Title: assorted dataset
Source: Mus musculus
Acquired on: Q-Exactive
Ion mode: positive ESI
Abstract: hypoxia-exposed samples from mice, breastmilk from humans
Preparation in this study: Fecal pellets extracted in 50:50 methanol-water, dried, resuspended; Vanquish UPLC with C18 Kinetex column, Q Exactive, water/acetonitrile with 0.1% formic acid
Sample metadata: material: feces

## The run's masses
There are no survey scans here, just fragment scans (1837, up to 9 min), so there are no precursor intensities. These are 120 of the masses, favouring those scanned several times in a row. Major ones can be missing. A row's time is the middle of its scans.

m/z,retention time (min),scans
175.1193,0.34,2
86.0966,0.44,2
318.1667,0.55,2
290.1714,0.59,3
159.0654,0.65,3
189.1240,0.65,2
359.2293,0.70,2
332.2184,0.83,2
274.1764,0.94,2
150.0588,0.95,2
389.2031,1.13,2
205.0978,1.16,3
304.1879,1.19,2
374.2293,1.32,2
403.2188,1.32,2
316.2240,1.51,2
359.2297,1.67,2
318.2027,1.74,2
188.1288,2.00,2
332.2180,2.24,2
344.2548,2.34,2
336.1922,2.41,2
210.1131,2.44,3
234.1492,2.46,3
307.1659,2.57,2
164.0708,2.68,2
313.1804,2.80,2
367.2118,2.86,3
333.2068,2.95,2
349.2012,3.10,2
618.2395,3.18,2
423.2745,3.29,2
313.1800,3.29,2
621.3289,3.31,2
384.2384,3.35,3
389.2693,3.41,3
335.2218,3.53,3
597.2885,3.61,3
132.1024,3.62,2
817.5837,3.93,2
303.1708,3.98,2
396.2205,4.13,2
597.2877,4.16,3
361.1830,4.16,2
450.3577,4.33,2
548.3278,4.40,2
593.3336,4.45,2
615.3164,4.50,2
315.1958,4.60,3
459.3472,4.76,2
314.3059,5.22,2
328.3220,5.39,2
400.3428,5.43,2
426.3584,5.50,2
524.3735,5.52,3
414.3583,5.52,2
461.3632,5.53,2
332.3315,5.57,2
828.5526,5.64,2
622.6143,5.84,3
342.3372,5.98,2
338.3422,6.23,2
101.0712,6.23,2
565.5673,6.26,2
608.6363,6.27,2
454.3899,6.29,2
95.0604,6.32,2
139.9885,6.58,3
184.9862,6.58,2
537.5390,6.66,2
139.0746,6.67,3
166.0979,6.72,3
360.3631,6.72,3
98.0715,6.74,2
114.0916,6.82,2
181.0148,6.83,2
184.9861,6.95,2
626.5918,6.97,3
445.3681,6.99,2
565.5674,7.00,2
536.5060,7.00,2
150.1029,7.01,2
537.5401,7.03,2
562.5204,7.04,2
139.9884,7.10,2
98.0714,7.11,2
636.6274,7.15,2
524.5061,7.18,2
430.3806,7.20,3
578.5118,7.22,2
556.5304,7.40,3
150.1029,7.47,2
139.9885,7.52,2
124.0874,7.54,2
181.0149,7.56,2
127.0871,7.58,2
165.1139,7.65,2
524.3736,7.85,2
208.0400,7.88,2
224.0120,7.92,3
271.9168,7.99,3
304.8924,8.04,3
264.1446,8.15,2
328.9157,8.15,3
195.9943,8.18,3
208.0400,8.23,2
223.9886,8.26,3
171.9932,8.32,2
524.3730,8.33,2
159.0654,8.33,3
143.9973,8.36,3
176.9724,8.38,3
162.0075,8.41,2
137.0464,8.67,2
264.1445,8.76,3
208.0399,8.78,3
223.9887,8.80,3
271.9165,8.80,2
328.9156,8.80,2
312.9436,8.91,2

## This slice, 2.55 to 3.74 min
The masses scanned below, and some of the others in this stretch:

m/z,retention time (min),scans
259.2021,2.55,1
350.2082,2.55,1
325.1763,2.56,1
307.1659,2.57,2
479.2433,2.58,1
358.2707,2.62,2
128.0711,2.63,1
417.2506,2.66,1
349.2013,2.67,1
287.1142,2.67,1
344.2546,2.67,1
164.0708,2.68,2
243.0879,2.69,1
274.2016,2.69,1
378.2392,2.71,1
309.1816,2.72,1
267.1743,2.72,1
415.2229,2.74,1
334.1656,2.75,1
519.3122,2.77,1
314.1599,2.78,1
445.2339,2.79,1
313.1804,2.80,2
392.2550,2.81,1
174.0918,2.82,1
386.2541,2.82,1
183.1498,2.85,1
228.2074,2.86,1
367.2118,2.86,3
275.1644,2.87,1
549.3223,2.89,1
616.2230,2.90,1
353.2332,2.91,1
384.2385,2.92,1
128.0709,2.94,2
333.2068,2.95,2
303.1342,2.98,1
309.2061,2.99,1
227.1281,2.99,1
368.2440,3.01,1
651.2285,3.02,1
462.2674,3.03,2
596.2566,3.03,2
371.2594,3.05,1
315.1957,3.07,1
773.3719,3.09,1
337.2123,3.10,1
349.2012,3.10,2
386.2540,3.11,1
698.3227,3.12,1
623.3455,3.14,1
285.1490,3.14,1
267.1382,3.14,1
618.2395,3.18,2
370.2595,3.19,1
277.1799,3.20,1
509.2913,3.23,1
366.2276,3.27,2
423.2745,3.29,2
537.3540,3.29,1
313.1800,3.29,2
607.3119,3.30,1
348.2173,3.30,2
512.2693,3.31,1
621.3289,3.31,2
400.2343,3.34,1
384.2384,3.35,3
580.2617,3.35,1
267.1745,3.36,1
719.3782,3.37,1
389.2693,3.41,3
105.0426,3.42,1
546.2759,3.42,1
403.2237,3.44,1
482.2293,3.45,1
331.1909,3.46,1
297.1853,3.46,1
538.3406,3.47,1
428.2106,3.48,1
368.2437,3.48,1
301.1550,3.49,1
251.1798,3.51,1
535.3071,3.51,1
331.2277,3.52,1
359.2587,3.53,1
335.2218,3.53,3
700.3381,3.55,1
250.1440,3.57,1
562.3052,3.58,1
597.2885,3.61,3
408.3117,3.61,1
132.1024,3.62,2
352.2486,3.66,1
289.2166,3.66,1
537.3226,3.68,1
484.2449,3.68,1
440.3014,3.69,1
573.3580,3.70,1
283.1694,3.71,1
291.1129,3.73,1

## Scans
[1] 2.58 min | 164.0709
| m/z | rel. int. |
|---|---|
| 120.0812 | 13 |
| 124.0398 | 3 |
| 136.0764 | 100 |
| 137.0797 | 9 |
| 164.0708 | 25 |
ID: Ion formula C9H10NO2+; adduct and structure open.
Annotated peaks:
  164.0708 C9H10NO2+ precursor
  136.0764 C8H10NO+ (CO lost)
  120.0812 C8H10N+ (CO2 lost)

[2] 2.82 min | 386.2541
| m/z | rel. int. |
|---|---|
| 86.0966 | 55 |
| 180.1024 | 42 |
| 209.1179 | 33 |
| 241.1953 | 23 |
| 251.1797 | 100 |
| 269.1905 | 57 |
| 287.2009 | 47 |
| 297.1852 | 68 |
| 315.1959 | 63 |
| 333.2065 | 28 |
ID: Ion formula C20H36NO6+; adduct and structure open.
Annotated peaks:
  333.2065 C20H29O4+ (2 H2O + NH3 lost)
  315.1959 C20H27O3+
  297.1852 C20H25O2+
  287.2009 C19H27O2+
  269.1905 C19H25O+
  251.1797 C19H23+
  241.1953 C18H25+
  209.1179 C12H17O3+ (C8H19NO3 lost)
  180.1024 C10H14NO2+

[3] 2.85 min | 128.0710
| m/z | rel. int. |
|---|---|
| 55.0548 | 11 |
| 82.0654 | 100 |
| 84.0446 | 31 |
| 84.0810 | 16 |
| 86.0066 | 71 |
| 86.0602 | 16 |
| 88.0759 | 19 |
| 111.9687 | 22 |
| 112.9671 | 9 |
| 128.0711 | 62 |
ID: Ion formula C6H10NO2+; adduct and structure open. Possibly formed in the source.
Annotated peaks:
  128.0711 C6H10NO2+ precursor
  86.0602 C4H8NO+ (C2H2O lost)
  84.0810 C5H10N+ (CO2 lost)
  84.0446 C4H6NO+ (C2H4O lost)
  82.0654 C5H8N+ (CH2O2 lost)
  55.0548 C4H7+ (C2H3NO2 lost)

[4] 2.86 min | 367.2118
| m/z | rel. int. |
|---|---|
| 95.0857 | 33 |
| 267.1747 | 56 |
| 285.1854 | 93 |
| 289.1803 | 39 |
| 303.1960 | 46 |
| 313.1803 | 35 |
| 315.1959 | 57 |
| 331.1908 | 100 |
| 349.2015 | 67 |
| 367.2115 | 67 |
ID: The ion is best explained as C20H31O6+.
Annotated peaks:
  367.2115 C20H31O6+ precursor
  349.2015 C20H29O5+ (H2O lost)
  331.1908 C20H27O4+ (2 H2O lost)
  313.1803 C20H25O3+ (3 H2O lost)
  303.1960 C19H27O3+ (CH2O2 + H2O lost)
  289.1803 C18H25O3+ (C2H6O3 lost)
  285.1854 C19H25O2+
  267.1747 C19H23O+
  95.0857 C7H11+

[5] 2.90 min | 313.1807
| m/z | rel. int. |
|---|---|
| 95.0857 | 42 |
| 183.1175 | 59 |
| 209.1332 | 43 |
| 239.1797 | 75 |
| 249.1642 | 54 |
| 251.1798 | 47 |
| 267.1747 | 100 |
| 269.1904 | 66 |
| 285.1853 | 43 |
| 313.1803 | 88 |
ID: Ion formula C20H25O3+; adduct and structure open.
Annotated peaks:
  313.1803 C20H25O3+ precursor
  285.1853 C19H25O2+ (CO lost)
  269.1904 C19H25O+ (CO2 lost)
  267.1747 C19H23O+ (CH2O2 lost)
  251.1798 C19H23+ (CH2O3 lost)
  249.1642 C19H21+ (CH2O2 + H2O lost)
  239.1797 C18H23+ (C2H2O3 lost)
  209.1332 C16H17+ (C4H8O3 lost)
  183.1175 C14H15+ (C6H10O3 lost)
  95.0857 C7H11+

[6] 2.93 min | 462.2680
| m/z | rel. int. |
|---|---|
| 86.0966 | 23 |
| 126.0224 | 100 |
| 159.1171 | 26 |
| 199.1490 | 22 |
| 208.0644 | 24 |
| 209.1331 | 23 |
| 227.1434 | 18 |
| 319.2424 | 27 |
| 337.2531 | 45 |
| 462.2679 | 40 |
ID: Level 3: related to the [M+H-2H2O]+ ion of (((7a,12b)-7,12-dihydroxy-24-oxocholan-24-yl)amino)ethanesulfonic acid, CC(CCC(=O)NCCS(=O)(=O)O)C1CCC2C3C(O)CC4CCCCC4(C)C3CC(O)C12C, with -H2 (-2.0157 Da). Ion formula C26H40NO4S+. The formula is firmer than the structure.
Annotated peaks:
  462.2679 C26H40NO4S+ precursor
  337.2531 C24H33O+ (C2H7NO3S lost)
  319.2424 C24H31+
  227.1434 C16H19O+
  209.1331 C16H17+
  208.0644 C7H14NO4S+
  199.1490 C15H19+
  159.1171 C12H15+
  126.0224 C2H8NO3S+

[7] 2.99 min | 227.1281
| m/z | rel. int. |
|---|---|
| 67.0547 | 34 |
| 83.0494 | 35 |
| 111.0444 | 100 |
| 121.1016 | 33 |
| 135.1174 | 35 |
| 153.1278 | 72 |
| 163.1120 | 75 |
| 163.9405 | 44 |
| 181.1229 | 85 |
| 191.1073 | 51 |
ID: Level 4: C12H19O4+.
Annotated peaks:
  191.1073 C12H15O2+ (2 H2O lost)
  181.1229 C11H17O2+ (CH2O2 lost)
  163.1120 C11H15O+ (CH2O2 + H2O lost)
  153.1278 C10H17O+ (C2H2O3 lost)
  135.1174 C10H15+ (C2H4O4 lost)
  121.1016 C9H13+ (C3H6O4 lost)
  111.0444 C6H7O2+ (C6H12O2 lost)
  83.0494 C5H7O+ (C7H12O3 lost)
  67.0547 C5H7+ (C7H12O4 lost)

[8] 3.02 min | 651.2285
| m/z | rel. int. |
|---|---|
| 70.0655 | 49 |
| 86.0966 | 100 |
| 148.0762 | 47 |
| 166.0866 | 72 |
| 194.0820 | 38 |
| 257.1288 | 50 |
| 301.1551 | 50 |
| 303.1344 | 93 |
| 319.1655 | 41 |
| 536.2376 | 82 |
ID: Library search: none. No formula scored well. Low-mass fragments fit 86.0966 C5H12N+, 70.0655 C4H8N+. Commonly read as 86.0966 (leucine or isoleucine immonium), 70.0655 (proline immonium), though other structures fit.

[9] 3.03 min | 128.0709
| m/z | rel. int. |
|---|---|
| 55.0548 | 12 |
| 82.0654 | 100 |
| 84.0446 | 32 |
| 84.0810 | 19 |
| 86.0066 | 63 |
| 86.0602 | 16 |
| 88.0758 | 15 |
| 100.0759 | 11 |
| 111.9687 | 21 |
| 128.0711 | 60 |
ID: Ion formula C6H10NO2+; adduct and structure open.
Annotated peaks:
  128.0711 C6H10NO2+ precursor
  100.0759 C5H10NO+ (CO lost)
  86.0602 C4H8NO+ (C2H2O lost)
  84.0810 C5H10N+ (CO2 lost)
  84.0446 C4H6NO+ (C2H4O lost)
  82.0654 C5H8N+ (CH2O2 lost)
  55.0548 C4H7+ (C2H3NO2 lost)
Structure candidates for C6H11NO3 [M+H-H2O]+, most likely first:
  Allysine, NC(CCCC=O)C(=O)O, p=0.07
  5-oxo-norleucine, CC(=O)CCC(N)C(=O)O, p=0.04
  4-amino-5-oxohexanoic acid, CC(=O)C(N)CCC(=O)O, p=0.04
  other, p=0.85

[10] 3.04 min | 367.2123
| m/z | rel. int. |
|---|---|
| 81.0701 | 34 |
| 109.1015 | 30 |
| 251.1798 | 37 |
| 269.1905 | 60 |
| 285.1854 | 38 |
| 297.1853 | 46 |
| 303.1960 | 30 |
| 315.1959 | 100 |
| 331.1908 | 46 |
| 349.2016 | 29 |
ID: Precursor ion composition C20H31O6+; no structure assigned.
Annotated peaks:
  349.2016 C20H29O5+ (H2O lost)
  331.1908 C20H27O4+ (2 H2O lost)
  303.1960 C19H27O3+ (CH2O2 + H2O lost)
  285.1854 C19H25O2+
  269.1905 C19H25O+
  251.1798 C19H23+
  109.1015 C8H13+
  81.0701 C6H9+

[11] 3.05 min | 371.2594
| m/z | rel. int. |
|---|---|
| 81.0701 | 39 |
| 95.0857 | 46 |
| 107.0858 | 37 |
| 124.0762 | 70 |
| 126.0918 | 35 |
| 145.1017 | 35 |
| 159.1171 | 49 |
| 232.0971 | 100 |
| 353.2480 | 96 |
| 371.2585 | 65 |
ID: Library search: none. No formula scored well. Low-mass fragments fit 159.1171 C12H15+, 145.1017 C11H13+, 126.0918 C7H12NO+, 124.0762 C7H10NO+, 107.0858 C8H11+, 95.0857 C7H11+, 81.0701 C6H9+.

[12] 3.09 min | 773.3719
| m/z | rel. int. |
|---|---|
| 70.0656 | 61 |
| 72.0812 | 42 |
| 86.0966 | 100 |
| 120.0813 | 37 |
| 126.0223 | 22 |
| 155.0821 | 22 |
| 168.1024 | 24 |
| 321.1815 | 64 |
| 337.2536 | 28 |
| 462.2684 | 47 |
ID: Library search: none. No formula scored well. Low-mass fragments fit 155.0821 C7H11N2O2+, 120.0813 C8H10N+, 86.0966 C5H12N+, 72.0812 C4H10N+, 70.0656 C4H8N+. Commonly read as 120.0813 (phenylalanine immonium), 70.0656 (proline immonium), though other structures fit.

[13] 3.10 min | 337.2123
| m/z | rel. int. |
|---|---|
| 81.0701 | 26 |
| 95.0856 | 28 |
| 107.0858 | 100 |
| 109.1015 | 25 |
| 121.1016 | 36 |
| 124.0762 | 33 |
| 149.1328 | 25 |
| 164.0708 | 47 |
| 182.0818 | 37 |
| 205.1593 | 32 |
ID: Level 4: C18H28N2O4 | [M+H]+.
Annotated peaks:
  205.1593 C14H21O+ (C4H8N2O3 lost)
  182.0818 C9H12NO3+ (C9H17NO lost)
  164.0708 C9H10NO2+ (C9H19NO2 lost)
  149.1328 C11H17+ (C7H12N2O4 lost)
  124.0762 C7H10NO+
  121.1016 C9H13+
  109.1015 C8H13+
  107.0858 C8H11+
  95.0856 C7H11+
  81.0701 C6H9+

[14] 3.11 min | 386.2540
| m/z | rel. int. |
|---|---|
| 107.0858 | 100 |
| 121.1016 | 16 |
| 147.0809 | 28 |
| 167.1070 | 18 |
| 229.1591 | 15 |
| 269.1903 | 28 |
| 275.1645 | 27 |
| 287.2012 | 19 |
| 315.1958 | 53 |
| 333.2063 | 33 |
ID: Likely formula C20H32O6 ([M+NH4]+, ion C20H36NO6+). Likely class: Prenol lipids.
Annotated peaks:
  333.2063 C20H29O4+ (2 H2O + NH3 lost)
  315.1958 C20H27O3+
  287.2012 C19H27O2+
  275.1645 C17H23O3+
  269.1903 C19H25O+
  167.1070 C10H15O2+
  147.0809 C10H11O+
  121.1016 C9H13+
  107.0858 C8H11+

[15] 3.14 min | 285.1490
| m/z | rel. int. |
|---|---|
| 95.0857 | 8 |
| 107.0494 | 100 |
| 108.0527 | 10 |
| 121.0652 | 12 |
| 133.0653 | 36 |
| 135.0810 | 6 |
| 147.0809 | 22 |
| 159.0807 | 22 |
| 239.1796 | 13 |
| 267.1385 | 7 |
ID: Ion formula C18H21O3+; adduct and structure open.
Annotated peaks:
  267.1385 C18H19O2+ (H2O lost)
  159.0807 C11H11O+ (C7H10O2 lost)
  147.0809 C10H11O+ (C8H10O2 lost)
  135.0810 C9H11O+ (C9H10O2 lost)
  133.0653 C9H9O+ (C9H12O2 lost)
  121.0652 C8H9O+ (C10H12O2 lost)
  107.0494 C7H7O+ (C11H14O2 lost)
  95.0857 C7H11+ (C11H10O3 lost)

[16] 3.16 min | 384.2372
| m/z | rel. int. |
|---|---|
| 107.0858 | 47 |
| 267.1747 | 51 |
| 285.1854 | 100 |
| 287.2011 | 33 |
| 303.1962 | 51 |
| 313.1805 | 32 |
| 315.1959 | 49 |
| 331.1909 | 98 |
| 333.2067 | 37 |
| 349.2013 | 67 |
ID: Ion formula C20H34NO6+; adduct and structure open.
Annotated peaks:
  349.2013 C20H29O5+ (H2O + NH3 lost)
  331.1909 C20H27O4+ (2 H2O + NH3 lost)
  313.1805 C20H25O3+
  303.1962 C19H27O3+
  287.2011 C19H27O2+
  285.1854 C19H25O2+
  267.1747 C19H23O+
  107.0858 C8H11+

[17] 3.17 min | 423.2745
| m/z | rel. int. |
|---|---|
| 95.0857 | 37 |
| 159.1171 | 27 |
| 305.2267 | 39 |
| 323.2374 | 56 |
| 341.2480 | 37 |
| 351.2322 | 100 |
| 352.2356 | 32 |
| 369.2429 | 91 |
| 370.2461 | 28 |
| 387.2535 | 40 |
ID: The ion is best explained as C24H39O6+.
Annotated peaks:
  387.2535 C24H35O4+ (2 H2O lost)
  369.2429 C24H33O3+ (3 H2O lost)
  351.2322 C24H31O2+
  341.2480 C23H33O2+
  323.2374 C23H31O+
  305.2267 C23H29+
  159.1171 C12H15+
  95.0857 C7H11+

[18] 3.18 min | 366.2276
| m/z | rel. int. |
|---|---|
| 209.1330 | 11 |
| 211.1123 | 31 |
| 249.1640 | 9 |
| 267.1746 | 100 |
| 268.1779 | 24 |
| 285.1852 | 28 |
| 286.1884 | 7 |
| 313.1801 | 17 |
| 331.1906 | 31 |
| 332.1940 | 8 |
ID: Likely formula C20H28O5 ([M+NH4]+, ion C20H32NO5+).
Annotated peaks:
  331.1906 C20H27O4+ (H2O + NH3 lost)
  313.1801 C20H25O3+ (2 H2O + NH3 lost)
  285.1852 C19H25O2+
  267.1746 C19H23O+
  249.1640 C19H21+

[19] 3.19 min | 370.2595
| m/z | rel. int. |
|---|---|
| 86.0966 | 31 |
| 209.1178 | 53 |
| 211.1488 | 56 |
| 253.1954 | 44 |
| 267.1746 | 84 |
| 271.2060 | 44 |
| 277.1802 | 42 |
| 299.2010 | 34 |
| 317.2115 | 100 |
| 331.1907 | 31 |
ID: Ion formula C20H36NO5+; adduct and structure open. Likely class: Prenol lipids.
Annotated peaks:
  317.2115 C20H29O3+ (2 H2O + NH3 lost)
  299.2010 C20H27O2+
  277.1802 C17H25O3+
  271.2060 C19H27O+
  267.1746 C19H23O+
  253.1954 C19H25+
  209.1178 C12H17O3+ (C8H19NO2 lost)

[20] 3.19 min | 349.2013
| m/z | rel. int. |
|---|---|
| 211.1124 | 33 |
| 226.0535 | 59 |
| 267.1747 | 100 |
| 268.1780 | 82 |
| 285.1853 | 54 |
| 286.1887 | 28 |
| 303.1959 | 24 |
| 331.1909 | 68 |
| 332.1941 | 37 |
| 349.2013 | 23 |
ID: Likely formula C20H28O5 ([M+H]+, ion C20H29O5+).
Annotated peaks:
  349.2013 C20H29O5+ precursor
  331.1909 C20H27O4+ (H2O lost)
  303.1959 C19H27O3+ (CH2O2 lost)
  285.1853 C19H25O2+ (CH2O2 + H2O lost)
  267.1747 C19H23O+

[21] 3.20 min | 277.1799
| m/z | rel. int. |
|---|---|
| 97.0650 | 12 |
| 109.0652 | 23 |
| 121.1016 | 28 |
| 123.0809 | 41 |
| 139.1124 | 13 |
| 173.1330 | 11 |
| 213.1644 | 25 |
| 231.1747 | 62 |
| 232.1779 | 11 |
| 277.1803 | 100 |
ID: Ion formula C17H25O3+; adduct and structure open.
Annotated peaks:
  277.1803 C17H25O3+ precursor
  231.1747 C16H23O+ (CH2O2 lost)
  213.1644 C16H21+ (CH2O2 + H2O lost)
  173.1330 C13H17+ (C4H8O3 lost)
  139.1124 C9H15O+ (C8H10O2 lost)
  123.0809 C8H11O+ (C9H14O2 lost)
  121.1016 C9H13+ (C8H12O3 lost)
  109.0652 C7H9O+ (C10H16O2 lost)
  97.0650 C6H9O+ (C11H16O2 lost)

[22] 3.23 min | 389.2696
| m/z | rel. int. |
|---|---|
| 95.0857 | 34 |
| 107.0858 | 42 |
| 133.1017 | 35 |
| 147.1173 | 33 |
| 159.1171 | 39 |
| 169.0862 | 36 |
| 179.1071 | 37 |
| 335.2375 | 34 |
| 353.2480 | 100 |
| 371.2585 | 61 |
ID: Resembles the [M+H]+ spectrum of 9-acetyl-17-hydroxy-10,14-dimethyl-20-oxahexacyclo[11.9.0.0<2,10>.0<4,9>.0<14, 19>.0<19,21>]docosane (CC(=O)C12CCCCC1CC1C3CC4OC45CC(O)CCC5(C)C3CCC12C, m/z 387.2894); the precursor differs by +O -CH2. That gives C24H36O4 ([M+H]+). The link is tentative.
Annotated peaks:
  371.2585 C24H35O3+ (H2O lost)
  353.2480 C24H33O2+ (2 H2O lost)
  335.2375 C24H31O+ (3 H2O lost)
  179.1071 C11H15O2+
  159.1171 C12H15+
  147.1173 C11H15+
  133.1017 C10H13+
  107.0858 C8H11+
  95.0857 C7H11+

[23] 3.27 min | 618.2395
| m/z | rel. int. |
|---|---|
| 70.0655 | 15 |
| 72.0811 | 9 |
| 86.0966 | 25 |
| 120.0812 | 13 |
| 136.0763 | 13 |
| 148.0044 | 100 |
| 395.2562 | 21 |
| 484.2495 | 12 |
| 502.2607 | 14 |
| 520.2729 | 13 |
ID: Likely formula C26H45NO10S2 ([M+Na]+, ion C26H45NNaO10S2+). Likely class: Steroids and steroid derivatives.
Annotated peaks:
  520.2729 C26H43NNaO6S+ (H2O4S lost)
  502.2607 C25H42O8S+•
  148.0044 C2H7NNaO3S+
  136.0763 C8H10NO+
  120.0812 C8H10N+
  86.0966 C5H12N+
  72.0811 C4H10N+
  70.0655 C4H8N+
Structure candidates for C26H45NO10S2 [M+Na]+, most likely first:
  CC(CCC(=O)NCCS(=O)(=O)O)C1CCC2C3C(OS(=O)(=O)O)CC4CC(O)CCC4(C)C3CC(O)C12C, p=0.10
  3-Sulfocholyltaurine, CC(CCC(=O)NCCS(=O)(=O)O)C1CCC2C3C(O)CC4CC(OS(=O)(=O)O)CCC4(C)C3CC(O)C12C, p=0.09
  CC(CCC(=O)NCCS(=O)(=O)O)C1CCC2C3C(OS(=O)(=O)O)C(O)C4CC(O)CCC4(C)C3CCC12C, p=0.06
  other, p=0.75

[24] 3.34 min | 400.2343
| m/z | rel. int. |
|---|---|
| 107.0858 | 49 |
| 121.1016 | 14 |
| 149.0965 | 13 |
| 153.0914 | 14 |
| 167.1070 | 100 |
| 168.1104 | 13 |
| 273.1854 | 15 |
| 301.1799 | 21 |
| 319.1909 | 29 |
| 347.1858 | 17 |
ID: Likely formula C20H30O7 ([M+NH4]+, ion C20H34NO7+).
Annotated peaks:
  347.1858 C20H27O5+ (2 H2O + NH3 lost)
  319.1909 C19H27O4+
  301.1799 C19H25O3+
  273.1854 C18H25O2+
  167.1070 C10H15O2+
  153.0914 C9H13O2+
  149.0965 C10H13O+
  121.1016 C9H13+
  107.0858 C8H11+

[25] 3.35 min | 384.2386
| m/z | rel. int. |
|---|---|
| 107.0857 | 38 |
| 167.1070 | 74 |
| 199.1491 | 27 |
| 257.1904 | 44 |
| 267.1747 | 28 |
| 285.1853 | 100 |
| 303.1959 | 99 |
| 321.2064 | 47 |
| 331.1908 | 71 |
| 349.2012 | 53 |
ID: Ion formula C20H34NO6+; adduct and structure open.
Annotated peaks:
  349.2012 C20H29O5+ (H2O + NH3 lost)
  331.1908 C20H27O4+ (2 H2O + NH3 lost)
  321.2064 C19H29O4+ (CH5NO2 lost)
  303.1959 C19H27O3+
  285.1853 C19H25O2+
  267.1747 C19H23O+
  257.1904 C18H25O+
  199.1491 C15H19+
  167.1070 C10H15O2+
  107.0857 C8H11+

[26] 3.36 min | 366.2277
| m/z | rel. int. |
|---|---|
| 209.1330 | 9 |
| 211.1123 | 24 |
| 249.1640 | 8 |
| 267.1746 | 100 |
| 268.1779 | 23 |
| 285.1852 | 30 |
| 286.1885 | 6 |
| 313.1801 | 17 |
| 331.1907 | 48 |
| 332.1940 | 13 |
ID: Likely formula C20H28O5 ([M+NH4]+, ion C20H32NO5+).
Annotated peaks:
  331.1907 C20H27O4+ (H2O + NH3 lost)
  313.1801 C20H25O3+ (2 H2O + NH3 lost)
  285.1852 C19H25O2+
  267.1746 C19H23O+
  249.1640 C19H21+

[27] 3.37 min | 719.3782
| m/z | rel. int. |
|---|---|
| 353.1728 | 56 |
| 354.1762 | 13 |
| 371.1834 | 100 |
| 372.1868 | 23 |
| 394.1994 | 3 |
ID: Ion formula probably C40H56NaO10+.
Annotated peaks:
  371.1834 C20H28NaO5+
  353.1728 C20H26NaO4+

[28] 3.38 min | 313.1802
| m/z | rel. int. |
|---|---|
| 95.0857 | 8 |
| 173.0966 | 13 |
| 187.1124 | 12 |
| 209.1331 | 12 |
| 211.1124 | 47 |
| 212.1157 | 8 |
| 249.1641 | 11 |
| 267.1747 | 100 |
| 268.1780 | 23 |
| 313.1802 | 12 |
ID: Comes out with scan 18, and together they fit one molecule, C20H28O5, as [M+NH4]+ there and [M+H-2H2O]+ here. So this ion is probably C20H25O3+.
Annotated peaks:
  313.1802 C20H25O3+ precursor
  267.1747 C19H23O+ (CH2O2 lost)
  249.1641 C19H21+ (CH2O2 + H2O lost)
  211.1124 C15H15O+ (C5H10O2 lost)
  209.1331 C16H17+ (C4H8O3 lost)
  187.1124 C13H15O+ (C7H10O2 lost)
  173.0966 C12H13O+ (C8H12O2 lost)
  95.0857 C7H11+

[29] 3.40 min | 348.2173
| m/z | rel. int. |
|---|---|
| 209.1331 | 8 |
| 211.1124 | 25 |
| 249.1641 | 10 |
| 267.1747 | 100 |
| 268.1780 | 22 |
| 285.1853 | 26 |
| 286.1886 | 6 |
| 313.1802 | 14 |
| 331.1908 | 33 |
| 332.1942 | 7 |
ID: Likely formula C20H26O4 ([M+NH4]+, ion C20H30NO4+).
Annotated peaks:
  331.1908 C20H27O4+ (NH3 lost)
  313.1802 C20H25O3+ (H2O + NH3 lost)
  285.1853 C19H25O2+ (CH5NO2 lost)
  267.1747 C19H23O+
  249.1641 C19H21+
Structure candidates for C20H26O4 [M+NH4]+, most likely first:
  C=C(CO)c1ccc2c(c1)C(O)CC1C(C)(C(=O)O)CCCC21C, p=0.07
  15-Hydroxy-7-oxodehydroabietic acid, CC(C)(O)c1ccc2c(c1)C(=O)CC1C(C)(C(=O)O)CCCC21C, p=0.03
  other, p=0.90

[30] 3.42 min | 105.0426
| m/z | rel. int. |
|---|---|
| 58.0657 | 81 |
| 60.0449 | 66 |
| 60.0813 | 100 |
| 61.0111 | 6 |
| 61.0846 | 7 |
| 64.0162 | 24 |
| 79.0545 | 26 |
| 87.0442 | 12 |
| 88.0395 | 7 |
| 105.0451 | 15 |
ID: Ion formula C4H6N2Na+; adduct and structure open. This ion alone may not settle the call.

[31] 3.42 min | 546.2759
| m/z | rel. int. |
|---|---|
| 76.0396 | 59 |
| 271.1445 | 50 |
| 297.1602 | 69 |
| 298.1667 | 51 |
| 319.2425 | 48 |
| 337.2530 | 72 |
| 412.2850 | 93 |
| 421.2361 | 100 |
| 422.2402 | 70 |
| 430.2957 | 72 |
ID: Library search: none. No formula scored well. Low-mass fragments fit 76.0396 C2H6NO2+.

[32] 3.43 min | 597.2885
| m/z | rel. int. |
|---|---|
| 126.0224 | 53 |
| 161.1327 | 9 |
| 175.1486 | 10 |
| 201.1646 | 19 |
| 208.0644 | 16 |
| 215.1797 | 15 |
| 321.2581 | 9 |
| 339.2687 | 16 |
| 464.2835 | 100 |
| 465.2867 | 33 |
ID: Ion formula C26H49N2O9S2+; adduct and structure open.

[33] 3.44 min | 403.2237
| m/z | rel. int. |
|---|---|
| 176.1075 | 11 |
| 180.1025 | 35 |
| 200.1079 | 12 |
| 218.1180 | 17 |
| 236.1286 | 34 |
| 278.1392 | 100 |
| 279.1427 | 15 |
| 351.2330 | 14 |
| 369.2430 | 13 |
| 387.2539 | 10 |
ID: Likely formula C22H30N2O5 ([M+H]+, ion C22H31N2O5+). This ion alone may not settle the call.
Annotated peaks:
  278.1392 C15H20NO4+ (C7H11NO lost)
  236.1286 C13H18NO3+ (C9H13NO2 lost)
  218.1180 C13H16NO2+ (C9H15NO3 lost)
  200.1079 C13H14NO+
  180.1025 C10H14NO2+
  176.1075 C11H14NO+

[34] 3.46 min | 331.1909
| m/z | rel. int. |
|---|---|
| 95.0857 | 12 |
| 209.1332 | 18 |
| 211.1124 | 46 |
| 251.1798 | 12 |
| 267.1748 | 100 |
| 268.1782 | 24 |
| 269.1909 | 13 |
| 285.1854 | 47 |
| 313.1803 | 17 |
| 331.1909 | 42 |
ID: Ion formula C20H27O4+; adduct and structure open. Likely class: Prenol lipids.
Annotated peaks:
  331.1909 C20H27O4+ precursor
  313.1803 C20H25O3+ (H2O lost)
  285.1854 C19H25O2+ (CH2O2 lost)
  269.1909 C19H25O+ (CH2O3 lost)
  267.1748 C19H23O+ (CH2O2 + H2O lost)
  251.1798 C19H23+ (CH4O4 lost)
  211.1124 C15H15O+ (C5H12O3 lost)
  209.1332 C16H17+ (C4H10O4 lost)
  95.0857 C7H11+

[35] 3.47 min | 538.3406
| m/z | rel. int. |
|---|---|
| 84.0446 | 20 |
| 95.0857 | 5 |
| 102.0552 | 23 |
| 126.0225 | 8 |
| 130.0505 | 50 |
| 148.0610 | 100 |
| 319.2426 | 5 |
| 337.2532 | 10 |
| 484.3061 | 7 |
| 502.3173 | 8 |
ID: Likely formula C29H47NO8 ([M+H]+, ion C29H48NO8+). Likely class: Steroids and steroid derivatives.
Annotated peaks:
  502.3173 C29H44NO6+ (2 H2O lost)
  484.3061 C29H42NO5+ (3 H2O lost)
  148.0610 C5H10NO4+
  130.0505 C5H8NO3+
  102.0552 C4H8NO2+
  95.0857 C7H11+
  84.0446 C4H6NO+

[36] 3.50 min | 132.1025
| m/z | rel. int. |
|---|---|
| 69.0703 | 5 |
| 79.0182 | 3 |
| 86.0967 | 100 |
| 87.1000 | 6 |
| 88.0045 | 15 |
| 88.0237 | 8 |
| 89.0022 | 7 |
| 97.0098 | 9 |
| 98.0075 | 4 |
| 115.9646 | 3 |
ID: Likely formula C6H13NO2 ([M+H]+, ion C6H14NO2+). Likely class: Carboxylic acids and derivatives.
Annotated peaks:
  86.0967 C5H12N+ (CH2O2 lost)
  69.0703 C5H9+ (CH5NO2 lost)
Structure candidates for C6H13NO2 [M+H]+, most likely first:
  Leucine, CC(C)CC(N)C(=O)O, p=0.13
  Isoleucine, CCC(C)C(N)C(=O)O, p=0.06
  Norleucine, CCCCC(N)C(=O)O, p=0.04
  other, p=0.77

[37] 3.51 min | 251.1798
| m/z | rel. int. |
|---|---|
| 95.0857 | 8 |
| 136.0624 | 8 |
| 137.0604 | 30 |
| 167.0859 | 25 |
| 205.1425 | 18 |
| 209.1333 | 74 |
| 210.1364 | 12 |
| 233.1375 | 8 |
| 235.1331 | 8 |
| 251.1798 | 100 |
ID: Ion formula C19H23+; adduct and structure open. This scan alone may not settle the call.
Annotated peaks:
  251.1798 C19H23+ precursor
  209.1333 C16H17+ (C3H6 lost)
  167.0859 C13H11+ (C6H12 lost)
  95.0857 C7H11+ (C12H12 lost)

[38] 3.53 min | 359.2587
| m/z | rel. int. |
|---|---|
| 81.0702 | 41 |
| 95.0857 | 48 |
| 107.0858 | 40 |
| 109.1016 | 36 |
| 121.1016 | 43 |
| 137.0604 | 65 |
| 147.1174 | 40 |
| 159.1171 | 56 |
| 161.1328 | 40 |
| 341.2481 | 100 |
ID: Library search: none. No formula scored well. Neutral losses: H2O to 341.2481. Low-mass fragments fit 161.1328 C12H17+, 159.1171 C12H15+, 147.1174 C11H15+, 137.0604 C8H9O2+, 121.1016 C9H13+, 109.1016 C8H13+, 107.0858 C8H11+, 95.0857 C7H11+, 81.0702 C6H9+.

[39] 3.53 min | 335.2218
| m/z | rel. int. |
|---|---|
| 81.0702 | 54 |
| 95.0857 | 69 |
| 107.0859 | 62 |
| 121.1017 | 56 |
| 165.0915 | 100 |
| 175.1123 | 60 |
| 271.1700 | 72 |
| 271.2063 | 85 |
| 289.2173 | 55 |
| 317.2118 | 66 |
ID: Ion formula C20H31O4+; adduct and structure open.
Annotated peaks:
  317.2118 C20H29O3+ (H2O lost)
  289.2173 C19H29O2+ (CH2O2 lost)
  271.2063 C19H27O+ (CH2O2 + H2O lost)
  271.1700 C18H23O2+
  175.1123 C12H15O+ (C8H16O3 lost)
  165.0915 C10H13O2+ (C10H18O2 lost)
  121.1017 C9H13+
  107.0859 C8H11+
  95.0857 C7H11+
  81.0702 C6H9+

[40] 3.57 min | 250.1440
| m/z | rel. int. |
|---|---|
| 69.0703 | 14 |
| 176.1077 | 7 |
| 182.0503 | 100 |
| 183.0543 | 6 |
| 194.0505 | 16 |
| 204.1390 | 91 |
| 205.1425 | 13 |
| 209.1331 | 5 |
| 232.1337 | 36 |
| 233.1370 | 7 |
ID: Ion formula C14H20NO3+; adduct and structure open.
Annotated peaks:
  232.1337 C14H18NO2+ (H2O lost)
  204.1390 C13H18NO+ (CH2O2 lost)
  176.1077 C11H14NO+ (C3H6O2 lost)
  69.0703 C5H9+ (C9H11NO3 lost)

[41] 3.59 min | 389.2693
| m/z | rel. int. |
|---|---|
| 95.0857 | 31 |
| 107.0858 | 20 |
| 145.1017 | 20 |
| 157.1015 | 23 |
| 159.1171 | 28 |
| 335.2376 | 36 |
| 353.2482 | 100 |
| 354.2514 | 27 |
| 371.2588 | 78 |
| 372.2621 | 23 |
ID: Ion formula C24H37O4+; adduct and structure open. Likely class: Steroids and steroid derivatives.
Annotated peaks:
  371.2588 C24H35O3+ (H2O lost)
  353.2482 C24H33O2+ (2 H2O lost)
  335.2376 C24H31O+ (3 H2O lost)
  159.1171 C12H15+
  157.1015 C12H13+
  145.1017 C11H13+
  107.0858 C8H11+
  95.0857 C7H11+

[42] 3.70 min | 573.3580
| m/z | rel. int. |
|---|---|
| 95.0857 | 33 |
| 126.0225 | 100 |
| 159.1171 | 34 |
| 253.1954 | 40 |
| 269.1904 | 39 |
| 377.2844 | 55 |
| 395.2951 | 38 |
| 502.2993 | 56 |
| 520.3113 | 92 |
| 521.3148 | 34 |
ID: Likely formula C29H49NO7S ([M+NH4]+, ion C29H53N2O7S+). Likely class: Steroids and steroid derivatives.
Annotated peaks:
  520.3113 C29H46NO5S+ (2 H2O + NH3 lost)
  502.2993 C29H44NO4S+
  269.1904 C19H25O+
  253.1954 C19H25+
  159.1171 C12H15+
  126.0225 C2H8NO3S+
  95.0857 C7H11+

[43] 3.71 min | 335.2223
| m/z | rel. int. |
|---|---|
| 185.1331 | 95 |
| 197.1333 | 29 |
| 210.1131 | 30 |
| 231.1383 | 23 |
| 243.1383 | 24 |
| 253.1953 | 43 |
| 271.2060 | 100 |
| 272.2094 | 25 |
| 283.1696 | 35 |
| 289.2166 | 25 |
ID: Ion formula C20H31O4+; adduct and structure open.
Annotated peaks:
  289.2166 C19H29O2+ (CH2O2 lost)
  283.1696 C19H23O2+
  271.2060 C19H27O+ (CH2O2 + H2O lost)
  253.1953 C19H25+
  231.1383 C15H19O2+ (C5H12O2 lost)
  185.1331 C14H17+ (C6H14O4 lost)

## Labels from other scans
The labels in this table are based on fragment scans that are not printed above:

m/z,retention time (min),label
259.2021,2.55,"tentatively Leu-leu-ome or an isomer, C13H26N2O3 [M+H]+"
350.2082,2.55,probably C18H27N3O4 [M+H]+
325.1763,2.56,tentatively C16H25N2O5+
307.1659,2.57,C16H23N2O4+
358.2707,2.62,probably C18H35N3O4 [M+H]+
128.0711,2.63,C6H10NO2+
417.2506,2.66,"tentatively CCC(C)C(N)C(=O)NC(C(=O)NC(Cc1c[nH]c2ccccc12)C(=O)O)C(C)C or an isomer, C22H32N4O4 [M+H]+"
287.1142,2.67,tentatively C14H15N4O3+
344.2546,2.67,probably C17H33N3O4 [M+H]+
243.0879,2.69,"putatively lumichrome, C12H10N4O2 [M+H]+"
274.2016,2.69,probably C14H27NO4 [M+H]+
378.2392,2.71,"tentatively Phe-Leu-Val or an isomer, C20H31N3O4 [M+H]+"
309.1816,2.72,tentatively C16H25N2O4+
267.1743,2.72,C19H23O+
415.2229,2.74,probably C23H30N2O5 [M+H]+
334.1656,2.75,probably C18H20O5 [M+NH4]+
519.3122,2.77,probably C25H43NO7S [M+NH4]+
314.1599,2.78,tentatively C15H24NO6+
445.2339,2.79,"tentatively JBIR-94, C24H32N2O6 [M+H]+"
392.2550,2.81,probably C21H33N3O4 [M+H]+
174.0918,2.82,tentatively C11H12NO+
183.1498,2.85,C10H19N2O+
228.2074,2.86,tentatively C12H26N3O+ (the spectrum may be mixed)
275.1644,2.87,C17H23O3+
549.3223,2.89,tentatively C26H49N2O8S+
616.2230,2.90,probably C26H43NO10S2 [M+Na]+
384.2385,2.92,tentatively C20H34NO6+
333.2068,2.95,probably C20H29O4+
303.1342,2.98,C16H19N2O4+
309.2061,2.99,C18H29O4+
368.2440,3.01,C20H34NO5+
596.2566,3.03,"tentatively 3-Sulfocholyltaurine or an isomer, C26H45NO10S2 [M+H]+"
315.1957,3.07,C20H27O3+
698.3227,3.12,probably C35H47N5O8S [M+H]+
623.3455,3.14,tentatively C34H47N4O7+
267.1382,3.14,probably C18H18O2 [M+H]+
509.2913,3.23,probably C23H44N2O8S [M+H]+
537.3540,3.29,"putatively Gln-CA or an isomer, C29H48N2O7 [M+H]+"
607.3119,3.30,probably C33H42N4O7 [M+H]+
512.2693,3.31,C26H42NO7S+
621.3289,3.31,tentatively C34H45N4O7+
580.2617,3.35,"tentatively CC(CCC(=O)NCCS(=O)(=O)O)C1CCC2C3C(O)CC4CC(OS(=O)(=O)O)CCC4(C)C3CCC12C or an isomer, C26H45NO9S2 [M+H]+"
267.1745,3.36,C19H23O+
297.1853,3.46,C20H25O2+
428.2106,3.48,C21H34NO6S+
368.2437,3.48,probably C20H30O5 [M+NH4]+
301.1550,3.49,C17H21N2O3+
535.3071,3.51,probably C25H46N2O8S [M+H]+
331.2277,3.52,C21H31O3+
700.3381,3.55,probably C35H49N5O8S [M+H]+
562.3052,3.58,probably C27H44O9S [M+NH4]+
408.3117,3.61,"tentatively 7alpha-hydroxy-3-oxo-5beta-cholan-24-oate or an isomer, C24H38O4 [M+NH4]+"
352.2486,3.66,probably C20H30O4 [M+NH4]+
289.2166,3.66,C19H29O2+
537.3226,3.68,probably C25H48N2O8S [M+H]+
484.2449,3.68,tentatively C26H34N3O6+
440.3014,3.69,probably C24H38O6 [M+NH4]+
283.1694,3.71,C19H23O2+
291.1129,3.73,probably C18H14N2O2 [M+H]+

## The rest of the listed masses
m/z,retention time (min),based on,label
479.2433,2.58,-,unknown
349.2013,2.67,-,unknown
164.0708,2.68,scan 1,C9H10NO2+
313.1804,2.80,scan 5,C20H25O3+
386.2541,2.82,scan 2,C20H36NO6+
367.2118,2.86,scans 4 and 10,C20H31O6+
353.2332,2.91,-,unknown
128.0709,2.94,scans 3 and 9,C6H10NO2+
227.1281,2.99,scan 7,C12H19O4+
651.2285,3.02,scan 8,unknown
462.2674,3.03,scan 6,C26H40NO4S+
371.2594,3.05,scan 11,unknown
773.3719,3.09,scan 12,unknown
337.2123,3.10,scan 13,probably C18H28N2O4 [M+H]+
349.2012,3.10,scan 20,probably C20H28O5 [M+H]+
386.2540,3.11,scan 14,probably C20H32O6 [M+NH4]+
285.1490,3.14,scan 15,C18H21O3+
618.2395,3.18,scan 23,probably C26H45NO10S2 [M+Na]+
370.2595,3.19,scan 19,C20H36NO5+
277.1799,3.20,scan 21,C17H25O3+
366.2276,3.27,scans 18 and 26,probably C20H28O5 [M+NH4]+
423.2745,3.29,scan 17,C24H39O6+
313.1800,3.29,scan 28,C20H25O3+
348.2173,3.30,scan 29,probably C20H26O4 [M+NH4]+
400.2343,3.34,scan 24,probably C20H30O7 [M+NH4]+
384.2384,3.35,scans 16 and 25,C20H34NO6+
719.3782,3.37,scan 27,tentatively C40H56NaO10+
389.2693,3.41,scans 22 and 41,probably C24H36O4 [M+H]+
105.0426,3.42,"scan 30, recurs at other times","probably C4H6N2Na+ (perhaps background, or a peak's tail)"
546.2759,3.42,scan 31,unknown
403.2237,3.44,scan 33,probably C22H30N2O5 [M+H]+
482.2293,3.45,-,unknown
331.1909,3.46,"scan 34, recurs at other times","C20H27O4+ (perhaps background, or a peak's tail)"
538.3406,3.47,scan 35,probably C29H47NO8 [M+H]+
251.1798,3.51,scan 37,probably C19H23+
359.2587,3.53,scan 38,unknown
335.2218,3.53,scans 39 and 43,C20H31O4+
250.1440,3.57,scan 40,C14H20NO3+
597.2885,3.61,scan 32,probably C26H49N2O9S2+
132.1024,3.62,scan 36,probably C6H13NO2 [M+H]+
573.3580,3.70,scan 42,probably C29H49NO7S [M+NH4]+